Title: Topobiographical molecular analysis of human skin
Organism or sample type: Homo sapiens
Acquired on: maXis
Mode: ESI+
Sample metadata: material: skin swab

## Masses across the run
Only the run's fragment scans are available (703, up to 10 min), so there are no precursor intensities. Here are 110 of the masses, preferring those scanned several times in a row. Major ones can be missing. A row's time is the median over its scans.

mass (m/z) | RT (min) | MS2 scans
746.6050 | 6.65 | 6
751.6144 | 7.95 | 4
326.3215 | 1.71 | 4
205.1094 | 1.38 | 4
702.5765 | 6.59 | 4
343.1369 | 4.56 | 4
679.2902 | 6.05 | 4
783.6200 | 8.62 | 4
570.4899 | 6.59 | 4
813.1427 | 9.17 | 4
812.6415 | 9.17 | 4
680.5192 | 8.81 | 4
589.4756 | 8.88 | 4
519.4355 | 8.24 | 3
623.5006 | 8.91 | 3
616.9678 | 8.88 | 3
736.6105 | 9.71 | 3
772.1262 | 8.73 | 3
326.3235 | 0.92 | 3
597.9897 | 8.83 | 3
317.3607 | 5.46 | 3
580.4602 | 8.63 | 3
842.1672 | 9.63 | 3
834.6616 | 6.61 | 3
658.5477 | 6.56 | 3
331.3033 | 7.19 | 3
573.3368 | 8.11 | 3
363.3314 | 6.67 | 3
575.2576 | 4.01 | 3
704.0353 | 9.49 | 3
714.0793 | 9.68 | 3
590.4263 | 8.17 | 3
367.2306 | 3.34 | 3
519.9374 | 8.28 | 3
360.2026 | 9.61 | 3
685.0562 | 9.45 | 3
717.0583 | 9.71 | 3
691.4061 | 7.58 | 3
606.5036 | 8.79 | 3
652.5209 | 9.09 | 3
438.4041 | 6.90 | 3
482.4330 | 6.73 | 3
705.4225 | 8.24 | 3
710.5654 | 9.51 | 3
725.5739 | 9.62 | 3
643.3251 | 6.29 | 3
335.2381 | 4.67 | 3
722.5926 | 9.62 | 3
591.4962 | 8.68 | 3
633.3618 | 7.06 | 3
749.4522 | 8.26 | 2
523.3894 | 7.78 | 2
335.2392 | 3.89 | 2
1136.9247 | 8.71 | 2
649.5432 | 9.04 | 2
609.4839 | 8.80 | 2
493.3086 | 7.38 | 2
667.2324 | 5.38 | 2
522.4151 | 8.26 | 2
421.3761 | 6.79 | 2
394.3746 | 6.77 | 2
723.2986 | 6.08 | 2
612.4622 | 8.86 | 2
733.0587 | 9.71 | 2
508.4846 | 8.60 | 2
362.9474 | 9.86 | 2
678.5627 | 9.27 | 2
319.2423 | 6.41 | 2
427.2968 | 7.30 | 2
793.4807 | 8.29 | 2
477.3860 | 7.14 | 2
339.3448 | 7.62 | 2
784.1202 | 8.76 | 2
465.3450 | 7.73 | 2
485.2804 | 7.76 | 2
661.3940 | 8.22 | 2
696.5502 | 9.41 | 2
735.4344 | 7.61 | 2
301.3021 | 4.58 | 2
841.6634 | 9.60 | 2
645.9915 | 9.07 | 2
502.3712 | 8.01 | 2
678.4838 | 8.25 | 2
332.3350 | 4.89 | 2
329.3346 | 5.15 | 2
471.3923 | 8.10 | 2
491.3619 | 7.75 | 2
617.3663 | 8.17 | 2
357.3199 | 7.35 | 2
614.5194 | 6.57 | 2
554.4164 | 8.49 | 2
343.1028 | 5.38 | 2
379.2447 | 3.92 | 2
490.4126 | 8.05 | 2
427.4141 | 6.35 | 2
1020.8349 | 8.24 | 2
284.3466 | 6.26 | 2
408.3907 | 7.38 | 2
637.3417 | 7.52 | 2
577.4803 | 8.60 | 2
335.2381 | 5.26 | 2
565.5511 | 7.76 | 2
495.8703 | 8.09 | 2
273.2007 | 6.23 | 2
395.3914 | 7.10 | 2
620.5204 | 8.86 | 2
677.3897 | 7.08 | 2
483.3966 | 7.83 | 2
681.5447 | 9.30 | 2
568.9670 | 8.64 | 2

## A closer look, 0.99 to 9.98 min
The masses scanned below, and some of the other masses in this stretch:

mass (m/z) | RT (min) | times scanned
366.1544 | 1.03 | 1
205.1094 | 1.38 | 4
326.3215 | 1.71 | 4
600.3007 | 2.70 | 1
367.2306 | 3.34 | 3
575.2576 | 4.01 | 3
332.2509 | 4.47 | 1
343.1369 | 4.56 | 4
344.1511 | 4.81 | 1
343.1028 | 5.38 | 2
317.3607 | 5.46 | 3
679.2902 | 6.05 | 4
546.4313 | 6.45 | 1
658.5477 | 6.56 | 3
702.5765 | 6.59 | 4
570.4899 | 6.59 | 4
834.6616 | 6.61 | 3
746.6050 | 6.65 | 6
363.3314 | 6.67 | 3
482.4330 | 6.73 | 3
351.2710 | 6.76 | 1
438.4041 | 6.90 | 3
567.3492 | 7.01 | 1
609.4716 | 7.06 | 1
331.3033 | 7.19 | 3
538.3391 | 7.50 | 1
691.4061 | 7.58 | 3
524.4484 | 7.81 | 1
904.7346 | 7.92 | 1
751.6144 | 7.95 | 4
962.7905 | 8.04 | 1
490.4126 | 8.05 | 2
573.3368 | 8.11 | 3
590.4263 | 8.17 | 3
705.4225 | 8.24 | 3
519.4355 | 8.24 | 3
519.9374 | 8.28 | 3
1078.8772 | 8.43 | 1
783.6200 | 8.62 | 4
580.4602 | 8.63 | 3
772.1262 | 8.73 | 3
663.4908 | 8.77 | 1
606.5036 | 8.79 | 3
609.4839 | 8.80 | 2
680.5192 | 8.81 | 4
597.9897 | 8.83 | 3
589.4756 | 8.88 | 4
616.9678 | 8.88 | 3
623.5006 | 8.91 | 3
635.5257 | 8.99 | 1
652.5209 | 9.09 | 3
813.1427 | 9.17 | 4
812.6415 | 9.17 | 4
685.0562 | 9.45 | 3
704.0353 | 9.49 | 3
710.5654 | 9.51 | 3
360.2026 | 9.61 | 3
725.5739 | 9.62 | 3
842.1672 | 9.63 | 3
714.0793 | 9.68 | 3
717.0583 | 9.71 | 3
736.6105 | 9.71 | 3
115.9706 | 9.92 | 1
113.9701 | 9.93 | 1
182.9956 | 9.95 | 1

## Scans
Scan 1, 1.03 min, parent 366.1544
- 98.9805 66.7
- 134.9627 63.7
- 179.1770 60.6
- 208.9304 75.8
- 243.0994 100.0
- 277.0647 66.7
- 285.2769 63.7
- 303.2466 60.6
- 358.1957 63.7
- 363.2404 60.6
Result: Tentative composition C16H25NNaO7+. This ion alone may not settle the call.

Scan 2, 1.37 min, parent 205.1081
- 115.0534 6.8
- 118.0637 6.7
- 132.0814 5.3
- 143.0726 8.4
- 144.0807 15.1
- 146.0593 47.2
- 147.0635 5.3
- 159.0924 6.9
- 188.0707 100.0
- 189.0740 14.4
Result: Reads as calcium adduct ion (CaC6H19N3O2+). A better scan would help confirm this.

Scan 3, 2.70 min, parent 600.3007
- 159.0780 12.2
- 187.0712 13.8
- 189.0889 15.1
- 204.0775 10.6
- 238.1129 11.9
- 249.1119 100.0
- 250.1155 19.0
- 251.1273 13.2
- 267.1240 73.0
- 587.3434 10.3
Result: Tentative composition C29H46NO12+. A better scan would help confirm this.
Peak assignments: 159.0780 C11H11O+; 189.0889 C12H13O2+; 249.1119 C14H17O4+; 251.1273 C14H19O4+

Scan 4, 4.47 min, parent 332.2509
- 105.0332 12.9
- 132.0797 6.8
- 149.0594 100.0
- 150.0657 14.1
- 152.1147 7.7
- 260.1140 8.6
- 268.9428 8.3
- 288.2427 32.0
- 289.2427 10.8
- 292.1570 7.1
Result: Tentative composition C18H35O5+. What was isolated is the M+1 isotope of that ion.

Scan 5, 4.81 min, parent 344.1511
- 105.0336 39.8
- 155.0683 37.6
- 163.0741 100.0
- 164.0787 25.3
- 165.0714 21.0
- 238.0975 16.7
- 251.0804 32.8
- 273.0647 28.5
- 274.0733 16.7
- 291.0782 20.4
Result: Composition C19H22NO5+; not identified further. A better scan would help confirm this.
Peak assignments: 105.0336 C7H5O+; 155.0683 C8H11O3+; 163.0741 C10H11O2+

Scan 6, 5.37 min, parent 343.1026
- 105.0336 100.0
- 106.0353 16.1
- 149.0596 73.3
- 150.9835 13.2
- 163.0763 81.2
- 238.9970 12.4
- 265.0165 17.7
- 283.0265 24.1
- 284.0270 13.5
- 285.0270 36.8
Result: Reads as calcium adduct ion (CaC18H23O2S+).

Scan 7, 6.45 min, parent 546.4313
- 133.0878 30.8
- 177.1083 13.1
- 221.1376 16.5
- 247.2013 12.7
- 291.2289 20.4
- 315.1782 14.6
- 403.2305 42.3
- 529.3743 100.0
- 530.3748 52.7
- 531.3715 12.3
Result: Tentative composition C30H60NO7+. A better scan would help confirm this. Some main peaks are unassigned, so the spectrum may be mixed.

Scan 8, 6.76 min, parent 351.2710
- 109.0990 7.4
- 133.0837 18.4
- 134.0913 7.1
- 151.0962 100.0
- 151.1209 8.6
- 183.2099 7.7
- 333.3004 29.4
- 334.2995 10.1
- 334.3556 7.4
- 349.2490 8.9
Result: Tentative composition C18H39O6+.
Candidates for C18H38O6 [M+H]+, with the chance of each: 3,6,9,12,15-Pentaoxatricosan-1-ol, CCCCCCCCOCCOCCOCCOCCOCCO (38%); not listed (62%)
Peak assignments: 109.0990 C8H13+; 133.0837 C6H13O3+; 151.0962 C6H15O4+; 183.2099 C13H27+

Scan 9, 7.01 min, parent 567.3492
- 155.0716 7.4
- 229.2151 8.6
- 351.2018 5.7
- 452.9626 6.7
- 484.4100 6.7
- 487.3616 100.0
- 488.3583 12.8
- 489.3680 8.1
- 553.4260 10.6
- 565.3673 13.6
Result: Likely formula C29H52O9 ([M+Na]+, ion C29H52NaO9+). This ion alone may not settle the call.
Peak assignments: 229.2151 C14H29O2+; 351.2018 C16H31O8+

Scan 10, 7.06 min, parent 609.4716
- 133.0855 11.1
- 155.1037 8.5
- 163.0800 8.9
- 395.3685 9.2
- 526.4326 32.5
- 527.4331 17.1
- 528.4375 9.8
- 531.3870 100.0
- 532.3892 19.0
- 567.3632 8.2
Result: Tentative composition C34H66NaO7+. This ion alone may not settle the call. Some main peaks are unassigned, so the spectrum may be mixed.

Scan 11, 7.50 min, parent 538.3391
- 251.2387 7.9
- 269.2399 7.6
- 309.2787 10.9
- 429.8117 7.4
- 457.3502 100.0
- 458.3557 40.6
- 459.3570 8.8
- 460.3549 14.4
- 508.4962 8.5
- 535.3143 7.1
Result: Tentative composition C29H48NO8+. A better scan would help confirm this. Some main peaks are unassigned, so the spectrum may be mixed.

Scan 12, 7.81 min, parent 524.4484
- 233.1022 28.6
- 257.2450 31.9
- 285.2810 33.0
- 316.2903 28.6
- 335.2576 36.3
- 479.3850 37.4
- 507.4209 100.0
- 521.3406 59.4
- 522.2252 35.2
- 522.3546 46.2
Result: Tentative composition C28H62NO7+. A better scan would help confirm this.

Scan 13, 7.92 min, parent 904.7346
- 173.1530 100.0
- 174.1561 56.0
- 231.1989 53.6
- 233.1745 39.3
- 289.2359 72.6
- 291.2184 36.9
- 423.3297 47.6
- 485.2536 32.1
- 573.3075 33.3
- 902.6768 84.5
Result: Tentative composition C58H98NO6+. A better scan would help confirm this.
Peak assignments: 173.1530 C10H21O2+; 233.1745 C12H25O4+; 289.2359 C16H33O4+

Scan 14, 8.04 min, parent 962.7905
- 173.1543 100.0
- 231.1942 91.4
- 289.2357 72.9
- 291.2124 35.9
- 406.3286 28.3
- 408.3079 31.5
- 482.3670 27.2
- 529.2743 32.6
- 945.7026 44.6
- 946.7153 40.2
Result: Tentative composition C54H108NO12+.
Peak assignments: 173.1543 C10H21O2+; 231.1942 C13H27O3+; 289.2357 C16H33O4+; 406.3286 C25H44NO3+; 408.3079 C24H42NO4+; 482.3670 C24H52NO8+

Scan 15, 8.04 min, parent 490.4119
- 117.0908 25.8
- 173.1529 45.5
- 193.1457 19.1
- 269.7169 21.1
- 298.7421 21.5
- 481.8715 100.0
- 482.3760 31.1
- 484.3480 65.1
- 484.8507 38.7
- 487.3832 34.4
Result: Tentative composition C27H56NO6+. A better scan would help confirm this. Some main peaks are unassigned, so the spectrum may be mixed.

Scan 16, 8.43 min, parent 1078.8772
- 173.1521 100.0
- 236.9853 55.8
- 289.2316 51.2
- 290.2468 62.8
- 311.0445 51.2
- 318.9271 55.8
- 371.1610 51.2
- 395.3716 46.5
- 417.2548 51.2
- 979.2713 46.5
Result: Tentative composition C71H116NO6+. A better scan would help confirm this.
Peak assignments: 173.1521 C10H21O2+; 290.2468 C19H32NO+; 371.1610 C25H23O3+; 417.2548 C32H33+

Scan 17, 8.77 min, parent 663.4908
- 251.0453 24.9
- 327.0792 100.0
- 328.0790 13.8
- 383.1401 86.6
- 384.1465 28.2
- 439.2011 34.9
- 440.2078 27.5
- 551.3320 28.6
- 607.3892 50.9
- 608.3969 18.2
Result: Tentative composition C36H68N2NaO7+. This spectrum alone may not be enough to confirm it. Some main peaks are unassigned, so the spectrum may be mixed.

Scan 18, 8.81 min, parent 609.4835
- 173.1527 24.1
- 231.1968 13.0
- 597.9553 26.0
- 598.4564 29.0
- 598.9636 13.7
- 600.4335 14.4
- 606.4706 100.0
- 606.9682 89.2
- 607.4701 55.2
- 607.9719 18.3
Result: Tentative composition C35H65N2O6+. This ion alone may not settle the call.

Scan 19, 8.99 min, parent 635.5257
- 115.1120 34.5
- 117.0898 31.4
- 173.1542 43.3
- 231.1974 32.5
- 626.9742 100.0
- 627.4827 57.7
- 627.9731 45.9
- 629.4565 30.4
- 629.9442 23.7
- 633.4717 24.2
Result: Tentative composition C39H71O6+. A better scan would help confirm this.

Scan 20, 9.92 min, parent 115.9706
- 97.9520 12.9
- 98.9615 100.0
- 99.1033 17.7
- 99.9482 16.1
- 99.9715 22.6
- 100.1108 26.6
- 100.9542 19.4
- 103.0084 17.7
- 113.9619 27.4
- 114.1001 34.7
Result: Reads as inorganic or metal-containing ion.

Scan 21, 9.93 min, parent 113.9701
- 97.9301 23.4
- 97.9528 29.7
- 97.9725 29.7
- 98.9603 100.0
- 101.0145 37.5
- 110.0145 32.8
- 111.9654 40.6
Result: Reads as inorganic or metal-containing ion.

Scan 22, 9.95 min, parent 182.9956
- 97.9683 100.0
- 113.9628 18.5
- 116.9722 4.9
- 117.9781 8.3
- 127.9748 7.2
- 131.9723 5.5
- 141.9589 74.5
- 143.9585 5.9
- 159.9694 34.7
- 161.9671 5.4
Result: Reads as inorganic or metal-containing ion.

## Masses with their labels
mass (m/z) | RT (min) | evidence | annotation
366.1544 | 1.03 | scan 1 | tentatively C16H25NNaO7+
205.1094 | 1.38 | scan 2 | probably a calcium adduct ion
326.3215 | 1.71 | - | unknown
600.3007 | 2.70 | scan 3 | tentatively C29H46NO12+
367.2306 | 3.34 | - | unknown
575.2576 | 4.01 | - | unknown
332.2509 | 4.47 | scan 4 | perhaps an isotope peak of C18H35O5+
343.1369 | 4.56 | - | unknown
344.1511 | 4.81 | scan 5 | probably C19H22NO5+
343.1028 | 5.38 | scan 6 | probably a calcium adduct ion
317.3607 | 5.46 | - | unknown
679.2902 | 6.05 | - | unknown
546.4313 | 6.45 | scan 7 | tentatively C30H60NO7+ (the spectrum may be mixed)
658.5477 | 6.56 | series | probably an ethoxylated polymer, one of a series 44.026 Da apart in neutral mass
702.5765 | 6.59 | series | probably an ethoxylated polymer, one of a series 44.026 Da apart in neutral mass
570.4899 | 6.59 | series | probably an ethoxylated polymer, one of a series 44.026 Da apart in neutral mass
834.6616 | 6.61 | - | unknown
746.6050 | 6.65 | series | probably an ethoxylated polymer, one of a series 44.026 Da apart in neutral mass
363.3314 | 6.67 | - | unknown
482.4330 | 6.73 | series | probably an ethoxylated polymer, one of a series 44.026 Da apart in neutral mass
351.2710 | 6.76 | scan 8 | tentatively C18H39O6+
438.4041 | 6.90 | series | probably an ethoxylated polymer, one of a series 44.026 Da apart in neutral mass
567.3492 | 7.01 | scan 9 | probably C29H52O9 [M+Na]+
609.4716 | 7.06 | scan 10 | tentatively C34H66NaO7+ (the spectrum may be mixed)
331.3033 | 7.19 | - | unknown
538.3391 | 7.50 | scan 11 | tentatively C29H48NO8+ (the spectrum may be mixed)
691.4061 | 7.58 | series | probably an ethoxylated polymer, one of a series 44.026 Da apart in neutral mass
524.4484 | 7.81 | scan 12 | tentatively C28H62NO7+
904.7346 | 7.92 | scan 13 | tentatively C58H98NO6+
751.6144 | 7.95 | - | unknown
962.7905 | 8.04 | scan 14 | tentatively C54H108NO12+
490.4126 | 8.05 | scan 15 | tentatively C27H56NO6+ (the spectrum may be mixed)
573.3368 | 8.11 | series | probably an ethoxylated polymer, one of a series 44.026 Da apart in neutral mass
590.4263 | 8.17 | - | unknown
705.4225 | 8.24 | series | probably an ethoxylated polymer, one of a series 44.026 Da apart in neutral mass
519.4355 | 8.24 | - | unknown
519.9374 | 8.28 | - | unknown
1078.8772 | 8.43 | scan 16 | tentatively C71H116NO6+
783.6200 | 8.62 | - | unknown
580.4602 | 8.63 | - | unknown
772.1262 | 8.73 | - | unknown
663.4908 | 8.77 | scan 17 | tentatively C36H68N2NaO7+ (the spectrum may be mixed)
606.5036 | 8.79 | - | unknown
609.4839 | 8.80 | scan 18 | tentatively C35H65N2O6+
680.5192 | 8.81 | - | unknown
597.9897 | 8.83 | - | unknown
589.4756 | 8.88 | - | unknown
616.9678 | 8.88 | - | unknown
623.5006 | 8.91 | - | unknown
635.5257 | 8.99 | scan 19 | tentatively C39H71O6+
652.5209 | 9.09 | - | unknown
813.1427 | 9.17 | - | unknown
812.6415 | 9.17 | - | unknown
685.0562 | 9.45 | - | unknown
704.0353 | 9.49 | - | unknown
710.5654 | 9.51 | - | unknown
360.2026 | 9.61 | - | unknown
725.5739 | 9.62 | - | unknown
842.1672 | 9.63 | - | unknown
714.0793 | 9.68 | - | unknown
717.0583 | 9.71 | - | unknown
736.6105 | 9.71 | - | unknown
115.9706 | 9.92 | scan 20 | probably an inorganic or metal-containing ion
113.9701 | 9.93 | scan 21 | probably an inorganic or metal-containing ion
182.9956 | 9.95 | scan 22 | probably an inorganic or metal-containing ion